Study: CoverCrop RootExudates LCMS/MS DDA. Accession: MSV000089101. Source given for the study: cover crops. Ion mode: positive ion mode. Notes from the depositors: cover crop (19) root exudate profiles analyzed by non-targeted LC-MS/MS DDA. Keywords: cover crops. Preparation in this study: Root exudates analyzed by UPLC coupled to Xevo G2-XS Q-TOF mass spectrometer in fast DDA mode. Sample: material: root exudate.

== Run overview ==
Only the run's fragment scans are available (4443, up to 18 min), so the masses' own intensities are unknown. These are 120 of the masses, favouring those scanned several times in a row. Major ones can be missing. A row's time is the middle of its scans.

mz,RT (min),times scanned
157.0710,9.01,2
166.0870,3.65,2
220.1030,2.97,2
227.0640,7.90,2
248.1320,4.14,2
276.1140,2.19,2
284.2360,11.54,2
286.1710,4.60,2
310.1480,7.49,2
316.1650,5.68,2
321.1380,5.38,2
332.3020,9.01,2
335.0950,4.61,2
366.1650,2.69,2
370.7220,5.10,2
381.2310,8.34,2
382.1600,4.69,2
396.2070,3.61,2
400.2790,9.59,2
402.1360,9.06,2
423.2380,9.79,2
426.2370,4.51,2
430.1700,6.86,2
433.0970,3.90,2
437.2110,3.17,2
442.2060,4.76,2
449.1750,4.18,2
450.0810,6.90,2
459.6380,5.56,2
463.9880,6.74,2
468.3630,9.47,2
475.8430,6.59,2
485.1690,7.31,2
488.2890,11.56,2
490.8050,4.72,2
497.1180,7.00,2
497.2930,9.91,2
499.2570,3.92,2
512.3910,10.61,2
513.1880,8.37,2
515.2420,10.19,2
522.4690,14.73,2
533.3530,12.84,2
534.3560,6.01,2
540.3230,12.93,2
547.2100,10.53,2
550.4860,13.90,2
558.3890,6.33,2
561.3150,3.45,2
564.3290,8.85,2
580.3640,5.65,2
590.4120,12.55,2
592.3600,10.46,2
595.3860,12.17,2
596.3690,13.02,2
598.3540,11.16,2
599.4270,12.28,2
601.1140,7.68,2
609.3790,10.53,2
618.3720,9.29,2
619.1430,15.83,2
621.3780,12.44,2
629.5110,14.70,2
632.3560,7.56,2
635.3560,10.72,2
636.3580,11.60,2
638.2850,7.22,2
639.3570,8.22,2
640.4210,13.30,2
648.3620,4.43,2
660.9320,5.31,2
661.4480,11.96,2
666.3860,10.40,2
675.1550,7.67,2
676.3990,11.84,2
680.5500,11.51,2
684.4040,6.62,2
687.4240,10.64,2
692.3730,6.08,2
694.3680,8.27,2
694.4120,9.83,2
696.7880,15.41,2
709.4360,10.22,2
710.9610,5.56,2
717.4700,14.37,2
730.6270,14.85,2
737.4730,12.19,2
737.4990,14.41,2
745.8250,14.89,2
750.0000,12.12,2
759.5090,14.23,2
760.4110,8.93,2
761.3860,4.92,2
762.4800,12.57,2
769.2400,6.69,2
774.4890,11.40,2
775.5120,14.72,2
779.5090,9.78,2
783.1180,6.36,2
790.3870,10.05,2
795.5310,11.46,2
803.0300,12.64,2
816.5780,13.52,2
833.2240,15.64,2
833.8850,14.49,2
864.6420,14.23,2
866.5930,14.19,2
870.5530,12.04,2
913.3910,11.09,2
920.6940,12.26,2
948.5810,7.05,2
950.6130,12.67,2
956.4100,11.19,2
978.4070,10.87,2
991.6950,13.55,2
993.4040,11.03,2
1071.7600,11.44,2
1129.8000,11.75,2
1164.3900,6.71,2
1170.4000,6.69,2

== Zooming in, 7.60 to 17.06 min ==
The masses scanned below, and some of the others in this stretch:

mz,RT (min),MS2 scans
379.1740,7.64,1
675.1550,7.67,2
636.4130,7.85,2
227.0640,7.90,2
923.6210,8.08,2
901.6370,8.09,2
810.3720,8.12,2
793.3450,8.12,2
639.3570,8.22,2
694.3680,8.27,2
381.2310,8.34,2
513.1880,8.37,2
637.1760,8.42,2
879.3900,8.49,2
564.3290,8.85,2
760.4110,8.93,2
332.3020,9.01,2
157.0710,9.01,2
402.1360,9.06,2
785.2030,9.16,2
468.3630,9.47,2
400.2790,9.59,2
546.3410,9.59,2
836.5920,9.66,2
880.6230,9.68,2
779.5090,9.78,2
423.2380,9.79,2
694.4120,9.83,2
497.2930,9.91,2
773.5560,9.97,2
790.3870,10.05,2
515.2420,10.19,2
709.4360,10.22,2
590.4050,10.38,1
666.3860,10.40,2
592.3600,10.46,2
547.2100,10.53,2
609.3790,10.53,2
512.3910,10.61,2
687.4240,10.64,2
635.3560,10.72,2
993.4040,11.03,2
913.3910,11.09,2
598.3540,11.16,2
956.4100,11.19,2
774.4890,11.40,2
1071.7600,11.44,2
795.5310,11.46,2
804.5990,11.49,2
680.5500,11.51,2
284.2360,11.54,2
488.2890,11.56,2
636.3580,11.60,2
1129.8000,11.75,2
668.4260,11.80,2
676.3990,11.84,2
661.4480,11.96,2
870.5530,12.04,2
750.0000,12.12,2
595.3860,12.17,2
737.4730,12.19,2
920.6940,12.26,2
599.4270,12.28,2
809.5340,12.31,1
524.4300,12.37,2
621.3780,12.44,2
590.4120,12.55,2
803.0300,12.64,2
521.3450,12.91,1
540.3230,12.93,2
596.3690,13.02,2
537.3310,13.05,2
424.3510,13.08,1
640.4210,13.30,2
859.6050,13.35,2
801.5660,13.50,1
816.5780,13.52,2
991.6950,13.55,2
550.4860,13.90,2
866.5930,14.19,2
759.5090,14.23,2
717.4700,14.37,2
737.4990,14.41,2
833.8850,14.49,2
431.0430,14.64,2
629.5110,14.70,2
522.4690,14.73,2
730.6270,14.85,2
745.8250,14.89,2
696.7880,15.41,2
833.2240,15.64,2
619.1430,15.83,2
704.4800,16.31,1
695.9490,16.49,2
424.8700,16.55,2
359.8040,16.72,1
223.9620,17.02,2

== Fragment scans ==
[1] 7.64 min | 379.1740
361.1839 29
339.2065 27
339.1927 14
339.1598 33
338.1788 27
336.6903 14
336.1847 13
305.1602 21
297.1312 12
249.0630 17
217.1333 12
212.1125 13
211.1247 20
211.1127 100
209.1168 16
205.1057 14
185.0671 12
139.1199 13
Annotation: Best ion formula, uncertain: C20H27O7+.

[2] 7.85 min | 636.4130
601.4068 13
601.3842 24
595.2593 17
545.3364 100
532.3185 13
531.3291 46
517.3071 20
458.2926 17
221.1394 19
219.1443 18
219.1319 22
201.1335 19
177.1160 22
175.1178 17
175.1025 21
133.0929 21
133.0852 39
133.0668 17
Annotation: Best ion formula, uncertain: C28H62NO14+. The call may need more than this one scan.
Fragment ions: 601.3842 C28H57O13+ (loss of H2O + NH3) | 458.2926 C20H44NO10+ | 221.1394 C10H21O5+ | 133.0852 C6H13O3+

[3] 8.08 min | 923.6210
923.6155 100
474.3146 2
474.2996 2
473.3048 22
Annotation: Best ion formula, uncertain: C44H92N4NaO10S2+. Another ion of the same compound would help confirm this.

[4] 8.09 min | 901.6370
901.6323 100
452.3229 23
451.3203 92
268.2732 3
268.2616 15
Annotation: Best ion formula, uncertain: C44H93N4O10S2+.

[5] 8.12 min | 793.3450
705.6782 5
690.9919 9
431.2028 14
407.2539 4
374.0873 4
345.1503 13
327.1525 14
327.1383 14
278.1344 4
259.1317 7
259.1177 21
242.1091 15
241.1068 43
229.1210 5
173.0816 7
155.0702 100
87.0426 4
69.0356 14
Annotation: [M+H]+ of C36H56O19; best candidate, uncertain: CC(O)CC(=O)OC(C)CC(=O)OC(C)CC(=O)OC(C)CC(=O)OC(C)CC(=O)OC(C)CC(=O)OC(C)CC(=O)OC(C)CC(=O)OC(C)CC(=O)O. A better scan would help confirm this.
Fragment ions: 345.1503 C23H21O3+ | 327.1383 C23H19O2+ | 259.1317 C16H19O3+ | 259.1177 C12H19O6+ | 241.1068 C12H17O5+ | 229.1210 C15H17O2+ | 173.0816 C8H13O4+ | 155.0702 C8H11O3+ | 87.0426 C4H7O2+
Structure candidates for C36H56O19 [M+H]+, most likely first: CC(O)CC(=O)OC(C)CC(=O)OC(C)CC(=O)OC(C)CC(=O)OC(C)CC(=O)OC(C)CC(=O)OC(C)CC(=O)OC(C)CC(=O)OC(C)CC(=O)O: 0.55 | none of these: 0.45

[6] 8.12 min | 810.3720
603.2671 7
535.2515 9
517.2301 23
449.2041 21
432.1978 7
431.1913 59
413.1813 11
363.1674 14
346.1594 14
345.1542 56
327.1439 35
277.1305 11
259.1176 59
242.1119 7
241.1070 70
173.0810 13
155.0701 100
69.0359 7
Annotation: Elutes with scan 5, and together they fit one molecule, C36H56O19, as [M+H]+ there and [M+NH4]+ here. [M+NH4]+ of C36H56O19; best candidate, uncertain: CC(O)CC(=O)OC(C)CC(=O)OC(C)CC(=O)OC(C)CC(=O)OC(C)CC(=O)OC(C)CC(=O)OC(C)CC(=O)OC(C)CC(=O)OC(C)CC(=O)O.
Fragment ions: 603.2671 C28H43O14+ | 517.2301 C24H37O12+ | 449.2041 C20H33O11+ | 431.1913 C20H31O10+ | 413.1813 C20H29O9+ | 345.1542 C16H25O8+ | 327.1439 C16H23O7+ | 259.1176 C12H19O6+ | 241.1070 C12H17O5+ | 173.0810 C8H13O4+ | 155.0701 C8H11O3+
Structure candidates for C36H56O19 [M+NH4]+, most likely first: CC(O)CC(=O)OC(C)CC(=O)OC(C)CC(=O)OC(C)CC(=O)OC(C)CC(=O)OC(C)CC(=O)OC(C)CC(=O)OC(C)CC(=O)OC(C)CC(=O)O: 0.59 | none of these: 0.41

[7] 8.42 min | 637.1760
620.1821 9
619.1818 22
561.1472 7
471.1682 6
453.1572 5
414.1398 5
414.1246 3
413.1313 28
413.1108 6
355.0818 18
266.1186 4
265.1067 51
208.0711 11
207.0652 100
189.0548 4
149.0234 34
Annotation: Best ion formula, uncertain: C29H33O16+.
Fragment ions: 561.1472 C23H29O16+ (loss of C6H4) | 413.1313 C15H25O13+ | 355.0818 C19H15O7+ | 265.1067 C14H17O5+ | 207.0652 C11H11O4+ | 149.0234 C8H5O3+

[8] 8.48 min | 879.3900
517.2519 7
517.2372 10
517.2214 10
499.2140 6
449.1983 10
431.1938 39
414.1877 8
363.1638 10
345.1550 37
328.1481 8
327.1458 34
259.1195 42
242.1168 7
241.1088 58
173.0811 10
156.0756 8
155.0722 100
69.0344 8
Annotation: The ion is C40H63O21+. Class: Carboxylic acids and derivatives.
Fragment ions: 517.2519 C21H41O14+ | 499.2140 C24H35O11+ | 431.1938 C20H31O10+ | 363.1638 C16H27O9+ | 345.1550 C16H25O8+ | 327.1458 C16H23O7+ | 259.1195 C12H19O6+ | 241.1088 C12H17O5+ | 173.0811 C8H13O4+ | 69.0344 C4H5O+

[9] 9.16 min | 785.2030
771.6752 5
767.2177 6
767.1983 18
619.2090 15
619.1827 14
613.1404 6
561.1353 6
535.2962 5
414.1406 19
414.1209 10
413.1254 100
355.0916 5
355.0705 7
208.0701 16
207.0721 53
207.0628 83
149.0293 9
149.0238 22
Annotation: Best ion formula, uncertain: C41H37O16+. Another ion of the same compound would help confirm this.
Fragment ions: 767.1983 C41H35O15+ (loss of H2O) | 619.1827 C33H31O12+ | 561.1353 C30H25O11+ | 149.0238 C8H5O3+

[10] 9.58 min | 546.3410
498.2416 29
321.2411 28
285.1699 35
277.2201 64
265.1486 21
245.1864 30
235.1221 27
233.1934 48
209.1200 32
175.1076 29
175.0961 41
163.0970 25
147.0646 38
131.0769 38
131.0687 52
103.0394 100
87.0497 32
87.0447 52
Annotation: Best ion formula, uncertain: C31H48NO7+. A better scan would help confirm this.
Fragment ions: 321.2411 C20H33O3+ | 285.1699 C15H25O5+ | 175.0961 C8H15O4+ | 163.0970 C7H15O4+ | 147.0646 C6H11O4+ | 131.0687 C6H11O3+ | 103.0394 C4H7O3+ | 87.0447 C4H7O2+

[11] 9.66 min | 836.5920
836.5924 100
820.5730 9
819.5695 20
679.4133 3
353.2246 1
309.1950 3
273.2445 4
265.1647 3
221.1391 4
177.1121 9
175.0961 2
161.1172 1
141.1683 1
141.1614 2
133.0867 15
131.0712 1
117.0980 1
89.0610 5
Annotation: Likely formula C40H82O16 ([M+NH4]+, ion C40H86NO16+).
Fragment ions: 836.5924 C40H86NO16+ (precursor) | 819.5695 C40H83O16+ (loss of NH3) | 679.4133 C30H63O16+ | 353.2246 C27H29+ | 265.1647 C12H25O6+ | 221.1391 C10H21O5+ | 177.1121 C8H17O4+ | 175.0961 C8H15O4+ | 161.1172 C8H17O3+ | 133.0867 C6H13O3+ | 131.0712 C6H11O3+ | 89.0610 C4H9O2+
Structure candidates for C40H82O16 [M+NH4]+, most likely first: CCCCCCCCCCOCCOCCOCCOCCOCCOCCOCCOCCOCCOCCOCCOCCOCCOCCOCCO: 0.48 | none of these: 0.52

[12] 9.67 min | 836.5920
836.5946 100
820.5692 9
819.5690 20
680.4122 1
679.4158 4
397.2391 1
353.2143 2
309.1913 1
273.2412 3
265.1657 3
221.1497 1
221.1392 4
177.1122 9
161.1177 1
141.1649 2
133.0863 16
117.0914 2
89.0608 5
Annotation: The ion is C40H86NO16+.
Fragment ions: 836.5946 C40H86NO16+ (precursor) | 820.5692 C39H82NO16+ (loss of CH4) | 819.5690 C40H83O16+ (loss of NH3) | 680.4122 C29H62NO16+ | 679.4158 C30H63O16+ | 397.2391 C25H33O4+ | 309.1913 C14H29O7+ | 273.2412 C16H33O3+ | 265.1657 C12H25O6+ | 221.1392 C10H21O5+ | 177.1122 C8H17O4+ | 161.1177 C8H17O3+ | 141.1649 C10H21+ | 133.0863 C6H13O3+ | 117.0914 C6H13O2+ | 89.0608 C4H9O2+

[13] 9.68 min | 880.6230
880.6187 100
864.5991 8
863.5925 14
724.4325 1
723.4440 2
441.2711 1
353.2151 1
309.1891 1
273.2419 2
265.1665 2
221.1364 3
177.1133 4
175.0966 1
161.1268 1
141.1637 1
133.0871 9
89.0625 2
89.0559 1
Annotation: Likely formula C42H86O17 ([M+NH4]+, ion C42H90NO17+).
Fragment ions: 880.6187 C42H90NO17+ (precursor) | 863.5925 C42H87O17+ (loss of NH3) | 724.4325 C31H66NO17+ | 723.4440 C32H67O17+ | 441.2711 C20H41O10+ | 353.2151 C16H33O8+ | 309.1891 C14H29O7+ | 273.2419 C16H33O3+ | 265.1665 C12H25O6+ | 221.1364 C10H21O5+ | 177.1133 C8H17O4+ | 175.0966 C8H15O4+ | 141.1637 C10H21+ | 133.0871 C6H13O3+
Structure candidates for C42H86O17 [M+NH4]+, most likely first: CCCCCCCCCCOCCOCCOCCOCCOCCOCCOCCOCCOCCOCCOCCOCCOCCOCCOCCOCCO: 0.35 | none of these: 0.65

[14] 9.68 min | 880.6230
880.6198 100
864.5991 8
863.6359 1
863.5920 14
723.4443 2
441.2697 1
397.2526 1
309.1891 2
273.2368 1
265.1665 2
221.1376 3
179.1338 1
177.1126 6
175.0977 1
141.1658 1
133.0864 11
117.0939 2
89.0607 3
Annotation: Tentatively CCCCCCCCCCOCCOCCOCCOCCOCCOCCOCCOCCOCCOCCOCCOCCOCCOCCOCCOCCO or a related isomer (C42H86O17, [M+NH4]+). Class: Organooxygen compounds.
Fragment ions: 880.6198 C42H90NO17+ (precursor) | 863.5920 C42H87O17+ (loss of NH3) | 723.4443 C32H67O17+ | 441.2697 C20H41O10+ | 397.2526 C29H33O+ | 309.1891 C14H29O7+ | 265.1665 C12H25O6+ | 221.1376 C10H21O5+ | 177.1126 C8H17O4+ | 175.0977 C8H15O4+ | 133.0864 C6H13O3+ | 89.0607 C4H9O2+
Structure candidates for C42H86O17 [M+NH4]+, most likely first: CCCCCCCCCCOCCOCCOCCOCCOCCOCCOCCOCCOCCOCCOCCOCCOCCOCCOCCOCCO: 0.35 | none of these: 0.65

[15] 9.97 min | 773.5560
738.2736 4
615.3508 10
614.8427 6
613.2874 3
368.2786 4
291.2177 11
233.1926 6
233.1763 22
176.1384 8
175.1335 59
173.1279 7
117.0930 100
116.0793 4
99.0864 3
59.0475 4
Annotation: Best ion formula, uncertain: C39H81O14+. Another ion of the same compound would help confirm this.

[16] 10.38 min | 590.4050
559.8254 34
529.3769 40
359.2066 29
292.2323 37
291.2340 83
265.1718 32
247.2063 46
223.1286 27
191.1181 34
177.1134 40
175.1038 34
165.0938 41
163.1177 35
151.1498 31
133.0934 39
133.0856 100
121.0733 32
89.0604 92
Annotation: Best ion formula, uncertain: C34H56NO7+. A better scan would help confirm this.
Fragment ions: 359.2066 C18H31O7+ | 291.2340 C19H31O2+ | 247.2063 C17H27O+

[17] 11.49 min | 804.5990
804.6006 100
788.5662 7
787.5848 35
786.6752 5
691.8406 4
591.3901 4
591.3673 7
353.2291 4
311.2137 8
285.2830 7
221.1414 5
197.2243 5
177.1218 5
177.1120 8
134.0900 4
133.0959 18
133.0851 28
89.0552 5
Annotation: Likely formula C40H82O14 ([M+NH4]+, ion C40H86NO14+). A better scan would help confirm this.
Fragment ions: 804.6006 C40H86NO14+ (precursor) | 788.5662 C39H82NO14+ (loss of CH4) | 787.5848 C40H83O14+ (loss of NH3) | 177.1120 C8H17O4+ | 133.0851 C6H13O3+
Structure candidates for C40H82O14 [M+NH4]+, most likely first: CCCCCCCCCCCCCCOCCOCCOCCOCCOCCOCCOCCOCCOCCOCCOCCOCCOCCO: 0.33 | none of these: 0.67

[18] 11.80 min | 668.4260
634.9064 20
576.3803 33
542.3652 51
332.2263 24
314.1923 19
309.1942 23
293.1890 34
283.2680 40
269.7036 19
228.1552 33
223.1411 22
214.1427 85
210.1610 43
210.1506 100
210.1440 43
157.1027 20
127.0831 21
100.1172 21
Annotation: Best ion formula, uncertain: C32H62NO13+. The call may need more than this one scan.
Fragment ions: 542.3652 C29H52NO8+ | 314.1923 C23H24N+ | 293.1890 C21H25O+ | 214.1427 C11H20NO3+ | 210.1506 C12H20NO2+ | 157.1027 C12H13+

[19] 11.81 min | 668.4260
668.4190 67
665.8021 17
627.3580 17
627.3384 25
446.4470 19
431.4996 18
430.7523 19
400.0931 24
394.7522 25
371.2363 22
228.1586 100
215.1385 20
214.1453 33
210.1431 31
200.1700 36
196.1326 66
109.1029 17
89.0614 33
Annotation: Best ion formula, uncertain: C32H62NO13+. The call may need more than this one scan.

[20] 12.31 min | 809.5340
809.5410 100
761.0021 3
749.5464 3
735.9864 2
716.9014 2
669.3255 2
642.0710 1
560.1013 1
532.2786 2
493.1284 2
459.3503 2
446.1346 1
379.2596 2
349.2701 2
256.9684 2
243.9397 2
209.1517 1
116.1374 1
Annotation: Best ion formula, uncertain: C40H82KO13+. Another ion of the same compound would help confirm this.

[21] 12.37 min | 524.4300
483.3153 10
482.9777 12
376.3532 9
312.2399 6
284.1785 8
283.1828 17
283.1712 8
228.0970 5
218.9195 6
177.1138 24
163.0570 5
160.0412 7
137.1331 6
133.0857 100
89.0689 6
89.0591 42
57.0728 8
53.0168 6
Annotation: Best ion formula, uncertain: C31H58NO5+.
Fragment ions: 283.1712 C19H23O2+ | 137.1331 C10H17+
Structure candidates for C31H54O5 [M+NH4]+, most likely first: 2-[2-(2-hydroxyethoxy)ethoxy]ethyl pentacosa-10,12-diynoate, CCCCCCCCCCCCC#CC#CCCCCCCCCC(=O)OCCOCCOCCO: 0.13 | none of these: 0.87

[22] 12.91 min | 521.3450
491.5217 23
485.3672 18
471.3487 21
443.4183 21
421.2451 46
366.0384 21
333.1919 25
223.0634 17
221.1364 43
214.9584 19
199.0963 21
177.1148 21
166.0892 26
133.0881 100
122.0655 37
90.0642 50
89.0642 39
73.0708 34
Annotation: Best ion formula, uncertain: C25H49N2O9+.

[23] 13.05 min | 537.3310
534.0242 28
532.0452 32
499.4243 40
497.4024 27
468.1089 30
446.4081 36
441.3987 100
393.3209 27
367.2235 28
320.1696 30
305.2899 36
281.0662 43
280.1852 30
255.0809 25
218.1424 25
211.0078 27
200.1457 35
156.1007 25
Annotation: Reads as siloxane background ion. A better scan would help confirm this.

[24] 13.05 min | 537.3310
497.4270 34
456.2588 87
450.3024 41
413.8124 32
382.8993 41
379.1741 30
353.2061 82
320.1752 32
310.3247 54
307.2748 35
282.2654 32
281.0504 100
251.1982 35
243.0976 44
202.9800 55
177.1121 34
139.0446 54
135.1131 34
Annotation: Reads as siloxane background ion. A better scan would help confirm this.

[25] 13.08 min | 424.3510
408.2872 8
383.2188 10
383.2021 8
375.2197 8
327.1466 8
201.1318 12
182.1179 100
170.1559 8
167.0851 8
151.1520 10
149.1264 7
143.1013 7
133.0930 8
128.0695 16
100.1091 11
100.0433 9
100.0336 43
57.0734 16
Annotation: Best ion formula, uncertain: C24H46N3O3+.
Fragment ions: 182.1179 C10H16NO2+ | 167.0851 C13H11+ | 128.0695 C6H10NO2+
Structure candidates for C24H45N3O3 [M+H]+, most likely first: gallamine, CCN(CC)CCOc1cccc(OCCN(CC)CC)c1OCCN(CC)CC: 0.39 | none of these: 0.61

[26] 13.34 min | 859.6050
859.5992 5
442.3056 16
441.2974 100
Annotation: The ion is C52H84NaO8+.

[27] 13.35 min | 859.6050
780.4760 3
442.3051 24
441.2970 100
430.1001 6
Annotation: The ion is C52H84NaO8+.

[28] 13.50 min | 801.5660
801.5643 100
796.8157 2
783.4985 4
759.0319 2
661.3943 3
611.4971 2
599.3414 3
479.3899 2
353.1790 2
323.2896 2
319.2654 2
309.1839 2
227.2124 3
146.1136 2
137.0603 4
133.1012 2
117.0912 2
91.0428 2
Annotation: Best ion formula, uncertain: C42H82NaO12+. Another ion of the same compound would help confirm this.

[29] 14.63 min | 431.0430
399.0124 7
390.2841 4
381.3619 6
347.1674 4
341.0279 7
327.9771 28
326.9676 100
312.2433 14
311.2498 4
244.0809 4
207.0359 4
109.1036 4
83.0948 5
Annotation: Reads as inorganic or metal-containing ion.

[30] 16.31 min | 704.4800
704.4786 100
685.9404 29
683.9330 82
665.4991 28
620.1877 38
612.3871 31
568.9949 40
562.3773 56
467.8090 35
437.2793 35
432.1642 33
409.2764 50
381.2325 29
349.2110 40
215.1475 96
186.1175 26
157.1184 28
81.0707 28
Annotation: Best ion formula, uncertain: C44H67NO4P+. Another ion of the same compound would help confirm this.

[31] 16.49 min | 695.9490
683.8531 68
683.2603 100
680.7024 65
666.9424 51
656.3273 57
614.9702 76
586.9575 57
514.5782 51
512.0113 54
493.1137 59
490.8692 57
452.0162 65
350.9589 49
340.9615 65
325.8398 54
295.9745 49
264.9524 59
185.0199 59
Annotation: Reads as inorganic or metal-containing ion.

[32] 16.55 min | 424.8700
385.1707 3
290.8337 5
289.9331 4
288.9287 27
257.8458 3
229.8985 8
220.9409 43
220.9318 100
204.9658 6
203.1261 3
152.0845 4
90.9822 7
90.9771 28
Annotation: Reads as inorganic or metal-containing ion.

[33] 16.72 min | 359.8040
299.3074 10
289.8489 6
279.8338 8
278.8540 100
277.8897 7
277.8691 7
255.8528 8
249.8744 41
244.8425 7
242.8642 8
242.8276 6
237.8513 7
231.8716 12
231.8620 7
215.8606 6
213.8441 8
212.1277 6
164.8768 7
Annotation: Reads as inorganic or metal-containing ion.

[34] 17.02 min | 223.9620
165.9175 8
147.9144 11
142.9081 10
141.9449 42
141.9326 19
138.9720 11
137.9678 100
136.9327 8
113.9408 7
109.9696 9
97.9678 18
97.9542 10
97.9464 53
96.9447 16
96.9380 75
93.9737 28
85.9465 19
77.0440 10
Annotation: Reads as inorganic or metal-containing ion.

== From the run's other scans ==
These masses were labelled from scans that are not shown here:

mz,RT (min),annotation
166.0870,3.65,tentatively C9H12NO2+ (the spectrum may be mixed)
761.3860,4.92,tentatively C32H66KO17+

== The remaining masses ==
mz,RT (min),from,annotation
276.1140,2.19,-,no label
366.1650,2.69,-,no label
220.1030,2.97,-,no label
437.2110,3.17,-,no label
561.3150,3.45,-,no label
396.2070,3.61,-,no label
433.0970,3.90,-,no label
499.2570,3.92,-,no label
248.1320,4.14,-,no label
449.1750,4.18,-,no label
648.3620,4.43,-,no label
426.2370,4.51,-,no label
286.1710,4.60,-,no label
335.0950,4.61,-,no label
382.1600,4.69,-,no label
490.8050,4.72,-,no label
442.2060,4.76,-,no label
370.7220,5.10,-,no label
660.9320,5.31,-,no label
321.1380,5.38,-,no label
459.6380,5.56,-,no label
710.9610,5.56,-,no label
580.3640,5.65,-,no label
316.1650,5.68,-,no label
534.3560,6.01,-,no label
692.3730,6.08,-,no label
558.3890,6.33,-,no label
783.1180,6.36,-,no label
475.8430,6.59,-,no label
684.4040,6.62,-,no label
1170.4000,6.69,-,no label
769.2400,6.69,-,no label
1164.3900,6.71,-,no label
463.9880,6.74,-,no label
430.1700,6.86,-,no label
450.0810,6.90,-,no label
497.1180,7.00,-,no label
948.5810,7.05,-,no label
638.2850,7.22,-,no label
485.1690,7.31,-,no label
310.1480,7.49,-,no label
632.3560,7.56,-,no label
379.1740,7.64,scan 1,tentatively C20H27O7+
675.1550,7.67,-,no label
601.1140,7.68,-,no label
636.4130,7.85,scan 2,tentatively C28H62NO14+
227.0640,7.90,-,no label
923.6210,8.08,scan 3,tentatively C44H92N4NaO10S2+
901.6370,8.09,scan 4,tentatively C44H93N4O10S2+
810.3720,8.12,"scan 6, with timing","probably [M+NH4]+ of the molecule that gives 793.3450 (C36H56O19), usually a lab contaminant"
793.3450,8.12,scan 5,"tentatively CC(O)CC(=O)OC(C)CC(=O)OC(C)CC(=O)OC(C)CC(=O)OC(C)CC(=O)OC(C)CC(=O)OC(C)CC(=O)OC(C)CC(=O)OC(C)CC(=O)O, C36H56O19 [M+H]+, usually a lab contaminant"
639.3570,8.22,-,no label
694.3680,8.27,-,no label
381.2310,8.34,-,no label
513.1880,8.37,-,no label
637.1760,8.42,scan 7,tentatively C29H33O16+
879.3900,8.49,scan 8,C40H63O21+
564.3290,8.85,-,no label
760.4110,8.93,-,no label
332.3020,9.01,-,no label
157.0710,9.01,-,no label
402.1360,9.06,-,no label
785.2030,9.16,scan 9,tentatively C41H37O16+
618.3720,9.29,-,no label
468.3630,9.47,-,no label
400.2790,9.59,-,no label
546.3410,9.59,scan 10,tentatively C31H48NO7+
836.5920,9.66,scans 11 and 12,probably C40H82O16 [M+NH4]+
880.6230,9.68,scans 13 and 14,"tentatively CCCCCCCCCCOCCOCCOCCOCCOCCOCCOCCOCCOCCOCCOCCOCCOCCOCCOCCOCCO or an isomer, C42H86O17 [M+NH4]+, usually a lab contaminant"
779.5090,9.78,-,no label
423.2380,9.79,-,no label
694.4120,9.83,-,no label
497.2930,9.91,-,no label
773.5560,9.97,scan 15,tentatively C39H81O14+
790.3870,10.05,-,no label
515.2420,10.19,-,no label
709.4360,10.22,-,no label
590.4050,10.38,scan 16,tentatively C34H56NO7+
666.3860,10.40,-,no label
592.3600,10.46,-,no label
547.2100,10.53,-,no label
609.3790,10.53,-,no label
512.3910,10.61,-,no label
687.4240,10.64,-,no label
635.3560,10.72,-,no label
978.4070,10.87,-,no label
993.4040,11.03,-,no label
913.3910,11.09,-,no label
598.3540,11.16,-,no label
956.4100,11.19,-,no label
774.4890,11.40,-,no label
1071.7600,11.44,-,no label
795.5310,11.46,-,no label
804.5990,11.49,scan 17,probably C40H82O14 [M+NH4]+
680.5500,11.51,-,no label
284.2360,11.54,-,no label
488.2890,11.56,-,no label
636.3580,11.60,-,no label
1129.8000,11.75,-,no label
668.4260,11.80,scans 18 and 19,tentatively C32H62NO13+
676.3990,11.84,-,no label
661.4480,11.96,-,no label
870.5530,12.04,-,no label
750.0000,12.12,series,"probably a PEG-type polymer or detergent, one of a series with steps of C2H4O"
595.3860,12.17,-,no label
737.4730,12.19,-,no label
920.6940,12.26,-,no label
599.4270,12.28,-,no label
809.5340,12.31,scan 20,tentatively C40H82KO13+
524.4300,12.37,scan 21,tentatively C31H58NO5+
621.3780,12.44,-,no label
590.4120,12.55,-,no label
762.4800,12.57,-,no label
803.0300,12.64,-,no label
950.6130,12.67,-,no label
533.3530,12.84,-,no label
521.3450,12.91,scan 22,tentatively C25H49N2O9+
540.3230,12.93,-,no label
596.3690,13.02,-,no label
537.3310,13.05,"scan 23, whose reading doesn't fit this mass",no label
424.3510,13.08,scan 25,tentatively C24H46N3O3+
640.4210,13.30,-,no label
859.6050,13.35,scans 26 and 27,C52H84NaO8+
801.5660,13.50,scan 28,tentatively C42H82NaO12+
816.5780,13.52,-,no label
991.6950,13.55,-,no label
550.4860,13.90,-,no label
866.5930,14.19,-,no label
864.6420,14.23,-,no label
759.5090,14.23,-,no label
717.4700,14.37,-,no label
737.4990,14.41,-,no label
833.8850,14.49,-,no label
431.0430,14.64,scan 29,probably an inorganic or metal-containing ion
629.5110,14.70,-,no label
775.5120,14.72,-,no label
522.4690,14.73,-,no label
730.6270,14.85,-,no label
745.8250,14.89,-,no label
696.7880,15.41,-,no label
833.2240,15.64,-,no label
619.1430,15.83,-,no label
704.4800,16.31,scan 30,tentatively C44H67NO4P+
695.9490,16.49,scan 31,probably an inorganic or metal-containing ion
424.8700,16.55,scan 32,probably an inorganic or metal-containing ion
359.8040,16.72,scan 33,probably an inorganic or metal-containing ion
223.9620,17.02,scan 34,probably an inorganic or metal-containing ion

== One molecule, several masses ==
- At 8.12 min, 2 masses probably come from one molecule, tentatively CC(O)CC(=O)OC(C)CC(=O)OC(C)CC(=O)OC(C)CC(=O)OC(C)CC(=O)OC(C)CC(=O)OC(C)CC(=O)OC(C)CC(=O)OC(C)CC(=O)O (C36H56O19), usually a lab contaminant: 793.3450 [M+H]+ and 810.3720 [M+NH4]+.